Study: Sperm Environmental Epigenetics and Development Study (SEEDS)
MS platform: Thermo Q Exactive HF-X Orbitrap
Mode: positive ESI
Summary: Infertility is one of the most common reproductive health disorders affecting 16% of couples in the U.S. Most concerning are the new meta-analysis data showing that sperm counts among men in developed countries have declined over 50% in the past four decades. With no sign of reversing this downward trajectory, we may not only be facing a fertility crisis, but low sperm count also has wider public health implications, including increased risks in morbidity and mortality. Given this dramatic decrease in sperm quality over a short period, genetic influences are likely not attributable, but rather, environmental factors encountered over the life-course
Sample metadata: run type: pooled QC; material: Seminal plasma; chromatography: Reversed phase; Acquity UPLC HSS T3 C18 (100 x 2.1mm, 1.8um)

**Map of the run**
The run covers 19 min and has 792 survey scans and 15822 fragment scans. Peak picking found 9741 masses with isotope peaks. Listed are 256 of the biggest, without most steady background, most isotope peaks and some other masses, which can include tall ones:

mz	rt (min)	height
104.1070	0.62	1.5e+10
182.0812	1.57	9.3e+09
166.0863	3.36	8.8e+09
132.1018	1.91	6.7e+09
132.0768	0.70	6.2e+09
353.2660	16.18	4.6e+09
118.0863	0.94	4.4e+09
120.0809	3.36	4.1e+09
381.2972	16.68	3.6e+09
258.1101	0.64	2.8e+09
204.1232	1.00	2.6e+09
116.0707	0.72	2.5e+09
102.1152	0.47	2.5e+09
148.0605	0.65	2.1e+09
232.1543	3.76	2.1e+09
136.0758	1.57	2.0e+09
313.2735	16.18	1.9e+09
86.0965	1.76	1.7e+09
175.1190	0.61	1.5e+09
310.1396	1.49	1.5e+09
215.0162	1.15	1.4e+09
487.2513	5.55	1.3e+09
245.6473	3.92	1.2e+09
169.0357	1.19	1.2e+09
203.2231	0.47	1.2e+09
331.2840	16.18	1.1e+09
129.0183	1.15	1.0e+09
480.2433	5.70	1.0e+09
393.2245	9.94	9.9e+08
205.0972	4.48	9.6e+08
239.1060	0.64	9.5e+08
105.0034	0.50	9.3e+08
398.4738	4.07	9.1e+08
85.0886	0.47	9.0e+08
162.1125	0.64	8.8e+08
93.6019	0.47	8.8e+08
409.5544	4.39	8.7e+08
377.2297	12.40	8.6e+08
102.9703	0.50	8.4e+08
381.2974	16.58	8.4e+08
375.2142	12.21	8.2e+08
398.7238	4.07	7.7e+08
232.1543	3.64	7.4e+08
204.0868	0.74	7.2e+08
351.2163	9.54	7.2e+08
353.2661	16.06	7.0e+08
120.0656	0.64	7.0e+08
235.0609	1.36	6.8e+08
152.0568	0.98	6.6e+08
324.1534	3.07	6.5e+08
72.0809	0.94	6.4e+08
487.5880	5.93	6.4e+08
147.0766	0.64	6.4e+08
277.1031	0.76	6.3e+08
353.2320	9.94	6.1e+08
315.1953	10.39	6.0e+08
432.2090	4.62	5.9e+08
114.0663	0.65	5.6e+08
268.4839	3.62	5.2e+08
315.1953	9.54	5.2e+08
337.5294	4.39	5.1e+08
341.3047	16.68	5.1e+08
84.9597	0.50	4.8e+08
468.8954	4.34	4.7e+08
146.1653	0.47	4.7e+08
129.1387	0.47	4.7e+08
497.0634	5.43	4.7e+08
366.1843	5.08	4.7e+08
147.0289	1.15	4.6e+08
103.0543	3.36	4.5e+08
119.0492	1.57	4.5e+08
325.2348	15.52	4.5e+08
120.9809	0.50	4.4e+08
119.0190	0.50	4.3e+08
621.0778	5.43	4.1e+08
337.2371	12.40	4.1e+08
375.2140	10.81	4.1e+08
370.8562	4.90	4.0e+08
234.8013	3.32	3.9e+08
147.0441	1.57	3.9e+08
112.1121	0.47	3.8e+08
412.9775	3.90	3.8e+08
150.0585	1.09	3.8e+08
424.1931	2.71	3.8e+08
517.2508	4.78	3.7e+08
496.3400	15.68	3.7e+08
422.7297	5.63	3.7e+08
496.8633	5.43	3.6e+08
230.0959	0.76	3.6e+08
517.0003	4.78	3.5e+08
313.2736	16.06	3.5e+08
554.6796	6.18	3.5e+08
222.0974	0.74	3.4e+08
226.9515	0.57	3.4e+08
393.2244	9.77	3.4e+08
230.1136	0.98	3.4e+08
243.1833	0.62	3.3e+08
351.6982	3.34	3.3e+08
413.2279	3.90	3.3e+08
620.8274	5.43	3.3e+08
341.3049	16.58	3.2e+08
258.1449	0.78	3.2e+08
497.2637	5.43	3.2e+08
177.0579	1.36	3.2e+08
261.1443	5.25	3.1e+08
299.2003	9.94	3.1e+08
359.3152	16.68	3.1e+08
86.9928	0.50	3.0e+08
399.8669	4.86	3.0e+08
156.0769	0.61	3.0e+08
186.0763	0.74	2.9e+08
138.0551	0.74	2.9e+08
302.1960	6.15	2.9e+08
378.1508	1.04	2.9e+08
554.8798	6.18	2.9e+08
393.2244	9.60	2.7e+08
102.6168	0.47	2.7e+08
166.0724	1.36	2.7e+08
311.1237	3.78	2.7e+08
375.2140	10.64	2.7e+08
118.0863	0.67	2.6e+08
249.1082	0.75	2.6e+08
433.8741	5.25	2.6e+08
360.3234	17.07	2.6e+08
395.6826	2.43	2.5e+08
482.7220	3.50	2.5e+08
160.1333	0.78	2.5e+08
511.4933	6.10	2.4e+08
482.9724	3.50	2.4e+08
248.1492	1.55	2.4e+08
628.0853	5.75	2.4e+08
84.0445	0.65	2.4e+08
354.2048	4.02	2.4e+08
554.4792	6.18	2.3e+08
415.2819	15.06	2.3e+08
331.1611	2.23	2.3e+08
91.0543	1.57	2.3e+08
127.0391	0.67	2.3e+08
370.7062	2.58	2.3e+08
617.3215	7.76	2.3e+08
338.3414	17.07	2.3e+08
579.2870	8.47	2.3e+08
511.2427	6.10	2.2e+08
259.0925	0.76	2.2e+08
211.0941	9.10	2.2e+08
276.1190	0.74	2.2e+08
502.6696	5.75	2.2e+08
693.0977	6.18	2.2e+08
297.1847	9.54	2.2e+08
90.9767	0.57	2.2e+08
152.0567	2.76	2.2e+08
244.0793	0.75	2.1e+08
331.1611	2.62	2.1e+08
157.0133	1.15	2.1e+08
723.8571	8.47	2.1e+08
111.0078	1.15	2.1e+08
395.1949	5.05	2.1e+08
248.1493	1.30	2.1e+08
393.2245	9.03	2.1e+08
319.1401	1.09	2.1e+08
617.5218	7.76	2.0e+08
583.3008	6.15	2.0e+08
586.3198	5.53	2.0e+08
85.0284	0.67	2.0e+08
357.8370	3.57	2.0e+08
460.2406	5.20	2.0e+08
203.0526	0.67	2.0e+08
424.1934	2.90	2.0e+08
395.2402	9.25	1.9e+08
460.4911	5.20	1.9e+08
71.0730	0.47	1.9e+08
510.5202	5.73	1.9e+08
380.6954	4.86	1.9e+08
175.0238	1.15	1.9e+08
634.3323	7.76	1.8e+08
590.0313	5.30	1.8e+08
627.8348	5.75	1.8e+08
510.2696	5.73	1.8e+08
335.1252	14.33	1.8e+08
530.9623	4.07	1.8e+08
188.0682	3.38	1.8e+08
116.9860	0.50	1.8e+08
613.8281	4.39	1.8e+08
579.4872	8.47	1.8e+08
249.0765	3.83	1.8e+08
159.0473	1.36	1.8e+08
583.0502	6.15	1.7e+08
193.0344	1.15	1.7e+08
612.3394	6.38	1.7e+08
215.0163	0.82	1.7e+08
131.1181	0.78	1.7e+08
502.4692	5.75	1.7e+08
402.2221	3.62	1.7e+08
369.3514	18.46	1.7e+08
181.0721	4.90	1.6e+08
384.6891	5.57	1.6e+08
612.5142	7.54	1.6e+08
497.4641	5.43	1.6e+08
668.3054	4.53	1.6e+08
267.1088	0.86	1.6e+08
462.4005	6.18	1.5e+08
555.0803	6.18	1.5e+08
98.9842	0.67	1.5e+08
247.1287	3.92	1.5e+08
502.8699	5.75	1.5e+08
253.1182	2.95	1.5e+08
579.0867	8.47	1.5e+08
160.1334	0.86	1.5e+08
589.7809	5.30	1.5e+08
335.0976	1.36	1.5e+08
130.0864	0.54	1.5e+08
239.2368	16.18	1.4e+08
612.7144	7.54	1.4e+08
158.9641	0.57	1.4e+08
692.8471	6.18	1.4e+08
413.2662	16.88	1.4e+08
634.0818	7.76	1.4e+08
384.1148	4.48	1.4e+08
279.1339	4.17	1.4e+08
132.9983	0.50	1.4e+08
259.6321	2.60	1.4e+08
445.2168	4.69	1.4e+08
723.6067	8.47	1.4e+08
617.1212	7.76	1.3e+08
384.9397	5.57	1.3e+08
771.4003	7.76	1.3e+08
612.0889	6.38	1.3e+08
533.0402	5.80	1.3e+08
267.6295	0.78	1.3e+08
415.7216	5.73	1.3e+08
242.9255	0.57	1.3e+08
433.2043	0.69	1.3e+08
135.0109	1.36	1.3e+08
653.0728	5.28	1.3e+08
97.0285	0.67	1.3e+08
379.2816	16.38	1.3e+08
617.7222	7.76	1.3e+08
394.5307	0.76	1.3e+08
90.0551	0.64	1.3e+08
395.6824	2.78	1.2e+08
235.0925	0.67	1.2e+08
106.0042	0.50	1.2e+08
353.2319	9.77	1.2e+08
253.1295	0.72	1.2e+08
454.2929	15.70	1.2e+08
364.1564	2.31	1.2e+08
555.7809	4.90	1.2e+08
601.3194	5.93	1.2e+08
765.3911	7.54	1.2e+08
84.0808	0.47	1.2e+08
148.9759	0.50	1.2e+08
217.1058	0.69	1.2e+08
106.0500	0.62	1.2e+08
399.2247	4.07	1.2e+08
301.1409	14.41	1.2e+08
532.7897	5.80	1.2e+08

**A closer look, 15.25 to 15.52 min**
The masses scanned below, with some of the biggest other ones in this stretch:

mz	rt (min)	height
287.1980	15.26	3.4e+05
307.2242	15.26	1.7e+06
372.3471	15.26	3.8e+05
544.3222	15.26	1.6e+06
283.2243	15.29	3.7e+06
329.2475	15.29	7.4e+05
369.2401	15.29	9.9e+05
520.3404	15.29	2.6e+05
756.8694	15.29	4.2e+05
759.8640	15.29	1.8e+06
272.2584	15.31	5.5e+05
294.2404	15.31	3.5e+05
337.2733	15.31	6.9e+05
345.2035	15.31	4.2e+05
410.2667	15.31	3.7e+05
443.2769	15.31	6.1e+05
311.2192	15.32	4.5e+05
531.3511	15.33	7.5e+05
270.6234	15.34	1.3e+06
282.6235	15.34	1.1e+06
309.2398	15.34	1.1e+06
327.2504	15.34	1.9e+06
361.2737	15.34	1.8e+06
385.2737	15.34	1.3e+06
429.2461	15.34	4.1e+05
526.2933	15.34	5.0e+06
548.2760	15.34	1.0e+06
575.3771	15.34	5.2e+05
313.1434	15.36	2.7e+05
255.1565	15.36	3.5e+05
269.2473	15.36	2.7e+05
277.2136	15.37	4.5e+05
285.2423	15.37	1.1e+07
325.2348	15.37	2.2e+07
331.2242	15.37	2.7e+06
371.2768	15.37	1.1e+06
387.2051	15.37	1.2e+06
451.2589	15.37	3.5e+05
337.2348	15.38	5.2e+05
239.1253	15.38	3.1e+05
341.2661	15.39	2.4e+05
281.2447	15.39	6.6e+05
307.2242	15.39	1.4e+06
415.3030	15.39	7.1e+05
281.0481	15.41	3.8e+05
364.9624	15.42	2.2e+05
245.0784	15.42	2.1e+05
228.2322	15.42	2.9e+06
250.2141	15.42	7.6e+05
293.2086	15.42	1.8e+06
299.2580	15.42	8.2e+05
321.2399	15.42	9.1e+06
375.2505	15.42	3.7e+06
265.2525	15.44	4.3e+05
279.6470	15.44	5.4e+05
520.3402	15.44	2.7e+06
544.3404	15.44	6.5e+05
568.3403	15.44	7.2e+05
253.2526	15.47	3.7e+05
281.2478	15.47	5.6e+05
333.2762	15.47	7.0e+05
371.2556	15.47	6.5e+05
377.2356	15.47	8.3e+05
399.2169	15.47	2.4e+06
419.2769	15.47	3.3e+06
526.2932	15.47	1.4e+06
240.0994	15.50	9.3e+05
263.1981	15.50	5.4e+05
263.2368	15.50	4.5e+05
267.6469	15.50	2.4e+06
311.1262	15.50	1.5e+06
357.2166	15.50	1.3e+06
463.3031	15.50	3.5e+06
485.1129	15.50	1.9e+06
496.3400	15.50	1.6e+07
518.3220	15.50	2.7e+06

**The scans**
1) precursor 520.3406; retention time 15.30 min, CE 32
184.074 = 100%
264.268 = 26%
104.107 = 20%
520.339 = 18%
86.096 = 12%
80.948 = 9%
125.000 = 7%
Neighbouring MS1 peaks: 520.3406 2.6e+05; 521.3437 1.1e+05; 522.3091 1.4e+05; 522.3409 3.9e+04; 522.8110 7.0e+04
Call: lysophosphatidylcholine; LPC 18:2; C26H50NO7P; [M+H]+. Double-bond position and branching are not determined.
Assigned peaks: 520.339: precursor; 264.268: C18H34N+; 184.074: C5H15NO4P+; 125.000: C2H6O4P+; 104.107: C5H14NO+; 86.096: C5H12N+

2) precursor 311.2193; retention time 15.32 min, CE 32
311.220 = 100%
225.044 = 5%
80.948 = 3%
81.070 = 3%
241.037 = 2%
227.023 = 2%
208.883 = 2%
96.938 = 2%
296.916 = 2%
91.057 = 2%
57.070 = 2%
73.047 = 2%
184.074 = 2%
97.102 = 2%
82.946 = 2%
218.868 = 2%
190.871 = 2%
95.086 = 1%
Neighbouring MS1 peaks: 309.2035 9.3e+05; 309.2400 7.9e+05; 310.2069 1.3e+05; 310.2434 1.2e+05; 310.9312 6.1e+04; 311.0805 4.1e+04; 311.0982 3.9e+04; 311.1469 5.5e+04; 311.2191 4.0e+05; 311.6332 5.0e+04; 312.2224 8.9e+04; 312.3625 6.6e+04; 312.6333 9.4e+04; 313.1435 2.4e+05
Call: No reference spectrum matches. Formula: undetermined. By mass alone: 97.102 C7H13+, 95.086 C7H11+, 81.070 C6H9+, 57.070 C4H9+.

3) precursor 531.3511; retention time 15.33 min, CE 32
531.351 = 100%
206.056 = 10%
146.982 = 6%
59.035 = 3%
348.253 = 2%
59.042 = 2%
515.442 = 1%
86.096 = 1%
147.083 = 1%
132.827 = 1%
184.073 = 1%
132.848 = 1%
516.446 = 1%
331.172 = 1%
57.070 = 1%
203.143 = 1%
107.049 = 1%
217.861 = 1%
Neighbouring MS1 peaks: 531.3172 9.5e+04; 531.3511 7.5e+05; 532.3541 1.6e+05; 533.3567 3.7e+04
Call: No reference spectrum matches. Formula: undetermined. By mass alone: 107.049 C7H7O+, 86.096 C5H12N+, 57.070 C4H9+.

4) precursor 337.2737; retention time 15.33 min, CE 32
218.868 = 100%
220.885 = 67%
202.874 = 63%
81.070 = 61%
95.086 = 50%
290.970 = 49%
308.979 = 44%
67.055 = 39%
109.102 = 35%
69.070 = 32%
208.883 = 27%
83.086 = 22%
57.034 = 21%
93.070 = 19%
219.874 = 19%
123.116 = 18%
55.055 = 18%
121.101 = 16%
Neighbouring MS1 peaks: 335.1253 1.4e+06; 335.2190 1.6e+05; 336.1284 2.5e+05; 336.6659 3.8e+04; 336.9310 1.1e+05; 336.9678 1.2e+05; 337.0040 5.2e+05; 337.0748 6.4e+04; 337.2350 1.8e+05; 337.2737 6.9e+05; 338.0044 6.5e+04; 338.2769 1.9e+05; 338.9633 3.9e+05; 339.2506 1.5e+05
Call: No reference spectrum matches. Formula: undetermined. By mass alone: 123.116 C9H15+, 121.101 C9H13+, 95.086 C7H11+, 93.070 C7H9+, 83.086 C6H11+, 81.070 C6H9+, 69.070 C5H9+, 67.055 C5H7+, 57.034 C3H5O+, 55.055 C4H7+. The spectrum may be mixed.

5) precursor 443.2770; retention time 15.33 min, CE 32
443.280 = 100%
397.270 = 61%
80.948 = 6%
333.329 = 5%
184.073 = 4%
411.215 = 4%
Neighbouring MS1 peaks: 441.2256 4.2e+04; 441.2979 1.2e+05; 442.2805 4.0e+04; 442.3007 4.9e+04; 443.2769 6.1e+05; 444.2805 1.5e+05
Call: Tentative composition C25H40NaO5+.
Assigned peaks: 443.280: precursor; 397.270: C24H38NaO3+ (loss of CH2O2)

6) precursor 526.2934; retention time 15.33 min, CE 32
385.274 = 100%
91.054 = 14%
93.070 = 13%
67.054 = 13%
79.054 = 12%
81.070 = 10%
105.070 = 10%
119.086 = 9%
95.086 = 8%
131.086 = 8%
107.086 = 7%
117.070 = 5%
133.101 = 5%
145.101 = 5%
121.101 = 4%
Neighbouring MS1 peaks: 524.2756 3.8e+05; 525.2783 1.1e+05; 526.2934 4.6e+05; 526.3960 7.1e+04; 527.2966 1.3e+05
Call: [M+H]+ of LPE 22:6, C27H44NO7P (rule-based lipid annotation). Double-bond position and branching are not determined.
Assigned peaks: 385.274: C25H37O3+; 145.101: C11H13+; 133.101: C10H13+; 131.086: C10H11+; 121.101: C9H13+; 119.086: C9H11+; 117.070: C9H9+; 107.086: C8H11+; 105.070: C8H9+; 95.086: C7H11+; 93.070: C7H9+; 91.054: C7H7+; 81.070: C6H9+; 79.054: C6H7+; 67.054: C5H7+

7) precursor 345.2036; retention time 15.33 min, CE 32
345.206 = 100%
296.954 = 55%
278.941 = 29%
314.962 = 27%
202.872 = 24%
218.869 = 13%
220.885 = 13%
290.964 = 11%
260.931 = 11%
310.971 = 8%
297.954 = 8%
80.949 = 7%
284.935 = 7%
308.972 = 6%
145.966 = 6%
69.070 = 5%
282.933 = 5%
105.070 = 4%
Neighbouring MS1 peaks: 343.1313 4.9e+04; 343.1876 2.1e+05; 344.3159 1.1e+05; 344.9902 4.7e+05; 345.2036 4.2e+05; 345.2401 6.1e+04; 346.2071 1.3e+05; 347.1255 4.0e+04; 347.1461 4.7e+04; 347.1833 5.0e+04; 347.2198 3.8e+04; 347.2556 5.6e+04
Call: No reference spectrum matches. Formula: undetermined. By mass alone: 105.070 C8H9+, 69.070 C5H9+. The spectrum may be mixed.

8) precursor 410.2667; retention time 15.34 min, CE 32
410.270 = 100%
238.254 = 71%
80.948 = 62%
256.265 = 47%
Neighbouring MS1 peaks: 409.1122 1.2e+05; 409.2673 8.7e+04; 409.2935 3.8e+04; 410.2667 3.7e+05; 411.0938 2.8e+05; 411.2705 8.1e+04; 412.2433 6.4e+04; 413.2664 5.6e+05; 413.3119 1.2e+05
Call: Ion formula C19H41NO6P+; adduct and structure open. This scan alone may not settle the call.

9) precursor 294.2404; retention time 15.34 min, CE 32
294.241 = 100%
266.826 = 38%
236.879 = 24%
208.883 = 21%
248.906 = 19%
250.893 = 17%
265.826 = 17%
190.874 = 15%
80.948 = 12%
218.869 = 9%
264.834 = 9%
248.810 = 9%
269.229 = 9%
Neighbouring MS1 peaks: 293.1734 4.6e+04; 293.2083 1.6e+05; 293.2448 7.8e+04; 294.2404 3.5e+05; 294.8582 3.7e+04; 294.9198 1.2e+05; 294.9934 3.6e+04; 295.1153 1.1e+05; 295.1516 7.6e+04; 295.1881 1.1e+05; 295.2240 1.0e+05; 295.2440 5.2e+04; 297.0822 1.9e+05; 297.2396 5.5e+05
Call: Ion formula C16H33NNaO2+; adduct and structure open. This ion alone may not settle the call. Some main peaks are unassigned, so the spectrum may be mixed.

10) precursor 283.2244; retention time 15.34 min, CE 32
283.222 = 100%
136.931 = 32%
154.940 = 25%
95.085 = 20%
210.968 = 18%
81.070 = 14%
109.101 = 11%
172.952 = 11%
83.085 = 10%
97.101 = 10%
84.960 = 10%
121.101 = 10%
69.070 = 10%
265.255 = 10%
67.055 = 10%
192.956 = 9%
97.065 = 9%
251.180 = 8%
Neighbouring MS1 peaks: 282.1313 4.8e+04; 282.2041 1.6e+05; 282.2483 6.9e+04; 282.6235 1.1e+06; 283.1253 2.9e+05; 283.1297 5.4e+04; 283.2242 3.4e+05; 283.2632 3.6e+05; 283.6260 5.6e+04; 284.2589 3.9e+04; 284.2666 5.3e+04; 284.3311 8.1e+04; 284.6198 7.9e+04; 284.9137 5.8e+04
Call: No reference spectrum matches. Formula: undetermined. By mass alone: 83.085 C6H11+, 81.070 C6H9+, 69.070 C5H9+, 67.055 C5H7+. The spectrum may be mixed.

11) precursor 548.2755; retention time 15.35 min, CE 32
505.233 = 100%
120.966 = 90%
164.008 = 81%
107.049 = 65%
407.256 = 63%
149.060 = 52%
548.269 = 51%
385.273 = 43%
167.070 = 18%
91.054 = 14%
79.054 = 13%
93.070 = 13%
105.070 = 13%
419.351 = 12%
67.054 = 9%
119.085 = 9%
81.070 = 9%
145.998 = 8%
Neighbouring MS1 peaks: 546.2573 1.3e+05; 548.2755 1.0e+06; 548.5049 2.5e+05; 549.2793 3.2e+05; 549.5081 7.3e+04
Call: Comes out with scan 6, and the two masses fit one molecule, C27H44NO7P, as [M+H]+ there and [M+Na]+ here. From this scan alone: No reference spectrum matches. Formula: undetermined. Mass differences fit C2H8NO4P to 407.256. By mass alone: 119.085 C9H11+, 107.049 C7H7O+, 105.070 C8H9+, 93.070 C7H9+, 91.054 C7H7+, 81.070 C6H9+, 79.054 C6H7+, 67.054 C5H7+.

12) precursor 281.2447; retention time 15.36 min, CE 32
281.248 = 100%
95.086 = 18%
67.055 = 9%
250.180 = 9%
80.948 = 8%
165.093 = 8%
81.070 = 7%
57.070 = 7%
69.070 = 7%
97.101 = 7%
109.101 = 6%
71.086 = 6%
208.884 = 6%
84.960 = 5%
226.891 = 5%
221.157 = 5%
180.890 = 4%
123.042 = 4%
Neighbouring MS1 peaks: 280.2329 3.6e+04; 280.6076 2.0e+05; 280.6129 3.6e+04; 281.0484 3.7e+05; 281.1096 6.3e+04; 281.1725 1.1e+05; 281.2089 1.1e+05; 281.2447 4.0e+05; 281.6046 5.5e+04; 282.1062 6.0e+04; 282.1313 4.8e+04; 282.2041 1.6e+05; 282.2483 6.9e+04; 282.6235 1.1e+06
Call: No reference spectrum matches. Formula: undetermined. By mass alone: 81.070 C6H9+, 71.086 C5H11+, 69.070 C5H9+, 67.055 C5H7+, 57.070 C4H9+. The spectrum may be mixed.

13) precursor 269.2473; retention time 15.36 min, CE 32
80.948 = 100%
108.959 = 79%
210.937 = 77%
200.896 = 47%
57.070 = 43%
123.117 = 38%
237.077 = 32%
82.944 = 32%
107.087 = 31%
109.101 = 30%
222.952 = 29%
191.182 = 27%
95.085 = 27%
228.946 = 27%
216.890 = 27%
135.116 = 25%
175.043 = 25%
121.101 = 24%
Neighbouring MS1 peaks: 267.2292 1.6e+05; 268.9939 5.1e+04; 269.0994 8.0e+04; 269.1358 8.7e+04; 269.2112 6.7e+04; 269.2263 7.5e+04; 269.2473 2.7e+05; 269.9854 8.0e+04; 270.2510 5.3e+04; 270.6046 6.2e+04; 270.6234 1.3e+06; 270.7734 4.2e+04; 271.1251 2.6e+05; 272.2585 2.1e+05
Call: Tentative composition C17H33O2+. This scan alone may not settle the call. Some main peaks are unassigned, so the spectrum may be mixed. The spectrum may be mixed.

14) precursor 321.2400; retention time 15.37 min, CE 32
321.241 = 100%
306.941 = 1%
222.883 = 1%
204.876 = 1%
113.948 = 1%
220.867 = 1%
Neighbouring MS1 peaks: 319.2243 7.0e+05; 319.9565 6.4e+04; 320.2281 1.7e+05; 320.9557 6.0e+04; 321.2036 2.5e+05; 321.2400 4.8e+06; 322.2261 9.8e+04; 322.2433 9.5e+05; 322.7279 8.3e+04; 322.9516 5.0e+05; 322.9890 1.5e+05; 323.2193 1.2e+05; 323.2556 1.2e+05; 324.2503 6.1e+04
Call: Ion formula C18H34NaO3+; adduct and structure open. This ion alone may not settle the call.

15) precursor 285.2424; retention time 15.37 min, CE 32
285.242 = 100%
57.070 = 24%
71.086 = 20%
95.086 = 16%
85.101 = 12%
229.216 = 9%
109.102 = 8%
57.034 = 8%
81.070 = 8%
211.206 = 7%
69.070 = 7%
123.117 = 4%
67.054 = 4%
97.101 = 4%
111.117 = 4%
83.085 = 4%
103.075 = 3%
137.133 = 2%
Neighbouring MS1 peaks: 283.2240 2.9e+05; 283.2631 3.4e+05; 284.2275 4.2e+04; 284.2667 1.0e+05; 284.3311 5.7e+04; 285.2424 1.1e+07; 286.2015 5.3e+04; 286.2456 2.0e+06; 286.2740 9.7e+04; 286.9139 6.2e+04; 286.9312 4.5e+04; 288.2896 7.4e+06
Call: Ion formula C17H33O3+; adduct and structure open. Class: Glycerolipids.
Assigned peaks: 285.242: precursor; 229.216: C14H29O2+ (loss of C3H4O); 211.206: C14H27O+ (loss of C3H6O2); 137.133: C10H17+; 123.117: C9H15+; 111.117: C8H15+; 109.102: C8H13+; 103.075: C5H11O2+; 97.101: C7H13+; 95.086: C7H11+; 85.101: C6H13+; 83.085: C6H11+; 81.070: C6H9+; 71.086: C5H11+; 69.070: C5H9+; 67.054: C5H7+; 57.070: C4H9+; 57.034: C3H5O+

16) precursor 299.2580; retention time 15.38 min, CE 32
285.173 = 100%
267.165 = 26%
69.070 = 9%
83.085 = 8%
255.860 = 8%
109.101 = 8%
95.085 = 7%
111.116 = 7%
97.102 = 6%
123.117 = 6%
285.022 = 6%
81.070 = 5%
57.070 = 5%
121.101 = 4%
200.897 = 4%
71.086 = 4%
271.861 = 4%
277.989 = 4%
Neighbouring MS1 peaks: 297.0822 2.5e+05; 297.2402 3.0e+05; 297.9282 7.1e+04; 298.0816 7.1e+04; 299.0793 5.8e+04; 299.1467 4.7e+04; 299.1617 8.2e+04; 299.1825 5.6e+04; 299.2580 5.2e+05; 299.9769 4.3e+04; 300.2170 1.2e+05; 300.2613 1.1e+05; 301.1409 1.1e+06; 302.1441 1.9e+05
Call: Ion formula C18H35O3+; adduct and structure open. This scan alone may not settle the call. Some main peaks are unassigned, so the spectrum may be mixed.

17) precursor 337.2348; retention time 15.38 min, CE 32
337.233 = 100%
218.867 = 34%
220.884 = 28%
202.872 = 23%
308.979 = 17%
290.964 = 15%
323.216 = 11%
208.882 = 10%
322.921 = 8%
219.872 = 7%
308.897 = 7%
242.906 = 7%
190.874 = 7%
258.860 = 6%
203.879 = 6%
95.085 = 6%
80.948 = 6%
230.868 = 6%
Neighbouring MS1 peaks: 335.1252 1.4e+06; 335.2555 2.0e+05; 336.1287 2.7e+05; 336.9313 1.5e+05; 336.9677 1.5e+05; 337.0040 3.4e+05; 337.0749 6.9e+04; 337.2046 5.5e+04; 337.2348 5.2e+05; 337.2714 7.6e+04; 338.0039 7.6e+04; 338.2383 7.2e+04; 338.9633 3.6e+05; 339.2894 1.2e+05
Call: Tentative composition C18H34NaO4+. This ion alone may not settle the call. Some main peaks are unassigned, so the spectrum may be mixed. The spectrum may be mixed.

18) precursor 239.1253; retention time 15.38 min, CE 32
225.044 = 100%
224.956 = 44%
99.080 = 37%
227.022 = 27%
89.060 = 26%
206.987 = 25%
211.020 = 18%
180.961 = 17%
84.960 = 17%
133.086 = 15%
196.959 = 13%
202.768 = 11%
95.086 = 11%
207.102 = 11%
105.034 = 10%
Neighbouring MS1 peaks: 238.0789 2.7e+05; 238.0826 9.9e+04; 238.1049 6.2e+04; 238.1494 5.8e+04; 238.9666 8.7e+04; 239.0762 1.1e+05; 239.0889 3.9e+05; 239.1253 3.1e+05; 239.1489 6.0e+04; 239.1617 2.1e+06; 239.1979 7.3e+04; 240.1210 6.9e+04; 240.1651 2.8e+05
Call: Likely metal adduct ion. The spectrum may be mixed.

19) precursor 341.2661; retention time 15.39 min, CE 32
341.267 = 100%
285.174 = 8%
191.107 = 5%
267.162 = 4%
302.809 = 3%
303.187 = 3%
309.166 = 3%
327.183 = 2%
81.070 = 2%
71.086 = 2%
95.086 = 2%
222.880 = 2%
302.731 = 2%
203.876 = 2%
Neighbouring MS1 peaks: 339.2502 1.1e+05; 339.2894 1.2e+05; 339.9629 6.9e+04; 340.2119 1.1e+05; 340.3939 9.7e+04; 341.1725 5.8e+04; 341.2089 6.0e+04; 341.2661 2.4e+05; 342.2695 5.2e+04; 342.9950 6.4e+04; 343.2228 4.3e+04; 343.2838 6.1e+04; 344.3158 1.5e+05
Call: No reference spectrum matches. Formula: undetermined. By mass alone: 95.086 C7H11+, 81.070 C6H9+, 71.086 C5H11+.

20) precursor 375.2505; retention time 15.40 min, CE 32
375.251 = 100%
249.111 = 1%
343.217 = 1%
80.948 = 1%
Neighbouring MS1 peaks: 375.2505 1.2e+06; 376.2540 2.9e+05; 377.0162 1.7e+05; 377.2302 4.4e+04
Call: Tentative composition C21H36NaO4+.

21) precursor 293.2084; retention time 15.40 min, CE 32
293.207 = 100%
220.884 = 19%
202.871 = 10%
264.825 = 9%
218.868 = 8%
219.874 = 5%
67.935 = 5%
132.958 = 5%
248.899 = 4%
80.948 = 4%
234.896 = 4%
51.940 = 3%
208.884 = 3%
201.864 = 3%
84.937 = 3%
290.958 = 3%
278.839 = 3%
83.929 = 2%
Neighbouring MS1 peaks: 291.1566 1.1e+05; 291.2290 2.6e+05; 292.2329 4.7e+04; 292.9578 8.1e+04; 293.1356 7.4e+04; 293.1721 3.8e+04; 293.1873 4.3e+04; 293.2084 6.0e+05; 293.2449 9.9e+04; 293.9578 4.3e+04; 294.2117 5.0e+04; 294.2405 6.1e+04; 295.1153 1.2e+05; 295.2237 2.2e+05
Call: Likely inorganic or metal-containing ion.

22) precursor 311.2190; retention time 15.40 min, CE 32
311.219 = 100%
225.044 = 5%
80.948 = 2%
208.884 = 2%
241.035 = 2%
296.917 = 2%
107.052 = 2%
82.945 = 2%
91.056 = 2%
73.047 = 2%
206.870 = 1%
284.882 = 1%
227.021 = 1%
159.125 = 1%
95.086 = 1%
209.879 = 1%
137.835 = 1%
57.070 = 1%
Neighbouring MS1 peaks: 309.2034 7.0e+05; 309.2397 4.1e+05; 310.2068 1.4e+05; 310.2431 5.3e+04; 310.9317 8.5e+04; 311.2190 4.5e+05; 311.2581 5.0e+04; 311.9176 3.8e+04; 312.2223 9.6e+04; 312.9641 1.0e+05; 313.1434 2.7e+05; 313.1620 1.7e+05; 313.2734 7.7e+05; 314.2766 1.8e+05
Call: Likely magnesium adduct ion: MgC18H32ONa+.

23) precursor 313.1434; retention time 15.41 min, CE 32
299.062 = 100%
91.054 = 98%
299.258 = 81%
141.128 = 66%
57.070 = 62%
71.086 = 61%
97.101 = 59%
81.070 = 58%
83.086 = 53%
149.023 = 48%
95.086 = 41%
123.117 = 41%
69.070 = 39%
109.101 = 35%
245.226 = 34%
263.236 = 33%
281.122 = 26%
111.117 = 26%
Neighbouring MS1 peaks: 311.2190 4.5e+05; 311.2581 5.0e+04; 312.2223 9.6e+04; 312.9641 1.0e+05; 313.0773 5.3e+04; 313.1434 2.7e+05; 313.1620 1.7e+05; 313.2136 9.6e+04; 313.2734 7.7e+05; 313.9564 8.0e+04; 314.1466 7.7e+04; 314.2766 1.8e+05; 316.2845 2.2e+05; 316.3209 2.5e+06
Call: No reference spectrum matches. Formula: undetermined. By mass alone: 141.128 C9H17O+, 123.117 C9H15+, 111.117 C8H15+, 109.101 C8H13+, 97.101 C7H13+, 95.086 C7H11+, 91.054 C7H7+, 83.086 C6H11+, 81.070 C6H9+, 71.086 C5H11+, 69.070 C5H9+, 57.070 C4H9+. The spectrum may be mixed.

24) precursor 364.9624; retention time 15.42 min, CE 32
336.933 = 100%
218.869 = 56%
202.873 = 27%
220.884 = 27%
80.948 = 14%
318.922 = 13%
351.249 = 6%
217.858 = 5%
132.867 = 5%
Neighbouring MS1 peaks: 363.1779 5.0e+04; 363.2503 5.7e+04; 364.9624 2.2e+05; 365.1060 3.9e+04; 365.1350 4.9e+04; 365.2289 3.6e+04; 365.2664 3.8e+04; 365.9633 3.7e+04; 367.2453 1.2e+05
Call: Likely inorganic or metal-containing ion.

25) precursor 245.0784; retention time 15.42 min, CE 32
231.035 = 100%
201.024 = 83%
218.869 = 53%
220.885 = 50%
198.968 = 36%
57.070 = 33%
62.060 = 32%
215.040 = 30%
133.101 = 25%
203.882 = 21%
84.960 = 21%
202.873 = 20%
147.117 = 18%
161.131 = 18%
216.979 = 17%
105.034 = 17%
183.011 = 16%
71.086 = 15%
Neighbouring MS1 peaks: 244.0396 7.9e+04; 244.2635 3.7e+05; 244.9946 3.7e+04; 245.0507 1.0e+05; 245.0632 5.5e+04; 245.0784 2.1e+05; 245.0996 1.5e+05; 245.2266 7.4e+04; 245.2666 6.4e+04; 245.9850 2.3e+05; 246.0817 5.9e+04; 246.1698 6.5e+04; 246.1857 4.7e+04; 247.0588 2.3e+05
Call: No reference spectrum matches. Formula: undetermined. By mass alone: 133.101 C10H13+, 71.086 C5H11+, 62.060 C2H8NO+, 57.070 C4H9+. The spectrum may be mixed.

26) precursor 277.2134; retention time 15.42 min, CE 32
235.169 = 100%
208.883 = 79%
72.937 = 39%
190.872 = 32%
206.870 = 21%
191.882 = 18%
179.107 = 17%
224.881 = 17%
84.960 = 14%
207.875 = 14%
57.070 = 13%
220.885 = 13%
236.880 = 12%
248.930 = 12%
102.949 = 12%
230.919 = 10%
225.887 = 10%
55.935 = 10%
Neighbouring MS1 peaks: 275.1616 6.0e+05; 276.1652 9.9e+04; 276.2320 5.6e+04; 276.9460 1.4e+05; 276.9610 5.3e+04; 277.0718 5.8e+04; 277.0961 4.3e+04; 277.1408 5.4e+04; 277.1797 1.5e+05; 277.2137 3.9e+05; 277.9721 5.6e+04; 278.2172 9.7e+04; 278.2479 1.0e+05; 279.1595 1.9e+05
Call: Tentative composition C18H29O2+. Some main peaks are unassigned, so the spectrum may be mixed. The spectrum may be mixed.

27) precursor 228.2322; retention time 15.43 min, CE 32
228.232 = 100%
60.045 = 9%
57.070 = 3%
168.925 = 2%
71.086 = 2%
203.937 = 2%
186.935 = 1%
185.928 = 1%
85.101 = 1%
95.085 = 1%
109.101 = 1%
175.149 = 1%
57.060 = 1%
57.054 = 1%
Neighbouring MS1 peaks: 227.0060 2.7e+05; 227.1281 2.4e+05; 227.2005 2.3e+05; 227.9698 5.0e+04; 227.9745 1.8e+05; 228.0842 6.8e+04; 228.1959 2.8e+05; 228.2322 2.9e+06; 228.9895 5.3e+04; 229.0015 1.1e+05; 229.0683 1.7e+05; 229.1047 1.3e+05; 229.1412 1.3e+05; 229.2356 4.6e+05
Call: C14H30NO+; most likely C14H29NO as [M+H]+. No structure assigned.
Assigned peaks: 228.232: precursor; 109.101: C8H13+; 95.085: C7H11+; 85.101: C6H13+; 71.086: C5H11+; 60.045: C2H6NO+; 57.070: C4H9+
Chance of each structure for C14H29NO [M+H]+: 33% N-dodecylacetamide, CCCCCCCCCCCCNC(C)=O; 67% something else

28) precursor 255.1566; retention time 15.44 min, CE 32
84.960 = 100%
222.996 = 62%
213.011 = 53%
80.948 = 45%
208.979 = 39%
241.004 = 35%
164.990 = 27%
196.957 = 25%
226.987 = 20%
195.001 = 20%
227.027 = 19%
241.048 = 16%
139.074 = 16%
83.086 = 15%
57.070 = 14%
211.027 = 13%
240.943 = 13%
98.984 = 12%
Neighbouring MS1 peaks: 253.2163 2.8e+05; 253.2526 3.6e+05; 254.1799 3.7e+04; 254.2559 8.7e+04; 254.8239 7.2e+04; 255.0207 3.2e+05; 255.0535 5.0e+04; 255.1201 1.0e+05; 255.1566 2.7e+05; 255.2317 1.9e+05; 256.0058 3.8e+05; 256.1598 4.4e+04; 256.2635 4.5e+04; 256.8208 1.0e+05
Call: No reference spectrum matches. Formula: undetermined. By mass alone: 83.086 C6H11+, 57.070 C4H9+. The spectrum may be mixed.

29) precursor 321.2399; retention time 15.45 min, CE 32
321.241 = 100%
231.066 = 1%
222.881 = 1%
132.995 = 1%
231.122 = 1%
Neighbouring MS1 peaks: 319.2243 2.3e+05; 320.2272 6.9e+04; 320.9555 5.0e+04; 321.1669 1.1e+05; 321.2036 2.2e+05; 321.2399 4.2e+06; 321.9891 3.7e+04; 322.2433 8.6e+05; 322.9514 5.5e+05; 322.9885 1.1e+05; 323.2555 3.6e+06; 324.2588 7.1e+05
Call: Tentative composition C18H34NaO3+. This scan alone may not settle the call.

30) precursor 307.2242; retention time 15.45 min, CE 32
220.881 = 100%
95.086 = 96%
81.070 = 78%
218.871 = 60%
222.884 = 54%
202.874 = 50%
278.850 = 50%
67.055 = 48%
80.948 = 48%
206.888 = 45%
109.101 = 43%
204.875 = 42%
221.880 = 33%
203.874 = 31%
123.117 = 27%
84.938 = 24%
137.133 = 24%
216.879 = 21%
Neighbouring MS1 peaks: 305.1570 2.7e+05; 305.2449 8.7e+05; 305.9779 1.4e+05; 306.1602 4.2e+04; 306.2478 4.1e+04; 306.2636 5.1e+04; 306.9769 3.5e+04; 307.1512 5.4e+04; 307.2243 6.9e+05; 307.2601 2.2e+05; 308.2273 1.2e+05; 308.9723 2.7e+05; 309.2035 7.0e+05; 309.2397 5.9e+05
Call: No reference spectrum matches. Formula: undetermined. By mass alone: 137.133 C10H17+, 123.117 C9H15+, 109.101 C8H13+, 95.086 C7H11+, 81.070 C6H9+, 67.055 C5H7+.

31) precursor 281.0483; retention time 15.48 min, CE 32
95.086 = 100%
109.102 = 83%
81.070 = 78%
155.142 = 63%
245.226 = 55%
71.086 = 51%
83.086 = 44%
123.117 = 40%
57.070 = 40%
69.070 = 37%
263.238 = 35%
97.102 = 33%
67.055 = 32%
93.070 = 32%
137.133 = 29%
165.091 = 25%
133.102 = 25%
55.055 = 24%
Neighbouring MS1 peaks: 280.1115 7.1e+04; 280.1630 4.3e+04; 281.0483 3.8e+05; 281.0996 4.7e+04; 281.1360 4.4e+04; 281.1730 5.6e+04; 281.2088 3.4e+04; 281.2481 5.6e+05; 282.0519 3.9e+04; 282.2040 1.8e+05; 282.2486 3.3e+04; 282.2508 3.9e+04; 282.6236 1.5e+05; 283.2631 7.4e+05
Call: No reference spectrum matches. Formula: undetermined. By mass alone: 95.086 C7H11+, 93.070 C7H9+, 81.070 C6H9+, 71.086 C5H11+, 69.070 C5H9+, 67.055 C5H7+, 57.070 C4H9+, 55.055 C4H7+. The spectrum may be mixed.

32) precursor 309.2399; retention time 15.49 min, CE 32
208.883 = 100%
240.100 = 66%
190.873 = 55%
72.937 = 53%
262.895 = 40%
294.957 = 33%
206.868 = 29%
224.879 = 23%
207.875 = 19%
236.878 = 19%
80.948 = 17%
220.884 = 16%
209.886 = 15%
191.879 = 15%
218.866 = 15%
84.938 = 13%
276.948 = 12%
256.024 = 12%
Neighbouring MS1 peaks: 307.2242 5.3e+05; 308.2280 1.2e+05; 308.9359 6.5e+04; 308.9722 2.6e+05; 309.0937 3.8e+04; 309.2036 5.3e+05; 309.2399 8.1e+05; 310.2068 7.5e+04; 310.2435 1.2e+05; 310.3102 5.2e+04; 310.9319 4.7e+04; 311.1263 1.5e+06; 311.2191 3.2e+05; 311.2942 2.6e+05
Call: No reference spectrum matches. Formula: undetermined. The spectrum may be mixed.

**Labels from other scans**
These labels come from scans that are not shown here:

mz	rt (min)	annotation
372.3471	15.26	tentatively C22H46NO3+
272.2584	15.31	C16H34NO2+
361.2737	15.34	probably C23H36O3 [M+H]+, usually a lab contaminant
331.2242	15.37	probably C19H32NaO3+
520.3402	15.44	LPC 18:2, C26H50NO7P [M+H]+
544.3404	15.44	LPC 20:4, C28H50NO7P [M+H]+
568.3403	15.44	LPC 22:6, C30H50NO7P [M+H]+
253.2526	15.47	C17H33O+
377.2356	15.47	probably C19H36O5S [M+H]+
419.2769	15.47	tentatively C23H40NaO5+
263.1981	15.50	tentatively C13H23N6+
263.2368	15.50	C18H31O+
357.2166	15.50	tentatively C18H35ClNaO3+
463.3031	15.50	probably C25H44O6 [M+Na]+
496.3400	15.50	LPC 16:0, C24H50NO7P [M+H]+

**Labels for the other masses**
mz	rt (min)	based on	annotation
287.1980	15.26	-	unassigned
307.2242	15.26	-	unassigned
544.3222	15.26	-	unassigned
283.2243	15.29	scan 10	unassigned
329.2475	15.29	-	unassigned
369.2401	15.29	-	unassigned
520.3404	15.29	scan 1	LPC 18:2, C26H50NO7P [M+H]+
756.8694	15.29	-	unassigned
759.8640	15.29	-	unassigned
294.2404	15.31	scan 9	probably C16H33NNaO2+ (the spectrum may be mixed)
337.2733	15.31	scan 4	unassigned
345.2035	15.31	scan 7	unassigned
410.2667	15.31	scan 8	probably C19H41NO6P+
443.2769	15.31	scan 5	tentatively C25H40NaO5+
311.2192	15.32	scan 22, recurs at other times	probably a magnesium adduct ion (perhaps background, or a peak's tail)
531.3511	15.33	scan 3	unassigned
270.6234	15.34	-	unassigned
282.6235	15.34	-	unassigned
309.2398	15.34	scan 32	unassigned
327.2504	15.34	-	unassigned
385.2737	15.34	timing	probably an in-source fragment of the molecule that gives 526.2933 (LPE 22:6)
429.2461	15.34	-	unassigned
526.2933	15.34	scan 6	LPE 22:6, C27H44NO7P [M+H]+
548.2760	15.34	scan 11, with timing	probably [M+Na]+ of the molecule that gives 526.2933 (LPE 22:6)
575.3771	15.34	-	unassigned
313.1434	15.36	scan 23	unassigned
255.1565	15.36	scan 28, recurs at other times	unassigned (perhaps background, or a peak's tail)
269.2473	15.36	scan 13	tentatively C17H33O2+ (the spectrum may be mixed)
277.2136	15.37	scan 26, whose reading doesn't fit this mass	unassigned
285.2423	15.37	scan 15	C17H33O3+
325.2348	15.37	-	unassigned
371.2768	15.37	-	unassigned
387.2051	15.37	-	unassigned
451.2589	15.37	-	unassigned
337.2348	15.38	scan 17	tentatively C18H34NaO4+ (the spectrum may be mixed)
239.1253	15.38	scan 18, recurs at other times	probably a metal adduct ion (perhaps background, or a peak's tail)
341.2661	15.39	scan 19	unassigned
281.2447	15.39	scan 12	unassigned
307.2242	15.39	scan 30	unassigned
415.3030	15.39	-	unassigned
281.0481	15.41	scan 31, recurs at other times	unassigned (perhaps background, or a peak's tail)
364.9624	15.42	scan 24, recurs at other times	probably an inorganic or metal-containing ion (perhaps background, or a peak's tail)
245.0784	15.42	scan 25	unassigned
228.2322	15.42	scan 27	probably C14H29NO [M+H]+
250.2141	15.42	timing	probably [M+Na]+ of the molecule that gives 228.2322 (C14H29NO)
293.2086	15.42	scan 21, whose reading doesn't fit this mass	unassigned
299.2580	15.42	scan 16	probably C18H35O3+ (the spectrum may be mixed)
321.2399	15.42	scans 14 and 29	probably C18H34NaO3+
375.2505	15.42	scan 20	tentatively C21H36NaO4+
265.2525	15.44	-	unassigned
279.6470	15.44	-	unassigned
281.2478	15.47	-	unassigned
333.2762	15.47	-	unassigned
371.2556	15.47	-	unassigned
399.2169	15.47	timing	probably [M+Na]+ of the molecule that gives 377.2356 (C19H36O5S)
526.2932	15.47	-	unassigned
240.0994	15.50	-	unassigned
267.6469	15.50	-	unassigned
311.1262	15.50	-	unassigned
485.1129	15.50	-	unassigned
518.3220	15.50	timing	probably [M+Na]+ of the molecule that gives 496.3400 (LPC 16:0)

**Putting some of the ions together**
- At 15.34 min, 3 masses probably come from one molecule, LPE 22:6 (C27H44NO7P): 526.2933 [M+H]+, 548.2760 [M+Na]+ and 385.2737 fragment.
- At 15.42 min, 2 masses probably come from one molecule, C14H29NO: 228.2322 [M+H]+ and 250.2141 [M+Na]+.
- At 15.47 min, 2 masses probably come from one molecule, C19H36O5S: 377.2356 [M+H]+ and 399.2169 [M+Na]+.
- At 15.50 min, 2 masses probably come from one molecule, LPC 16:0 (C24H50NO7P): 496.3400 [M+H]+ and 518.3220 [M+Na]+.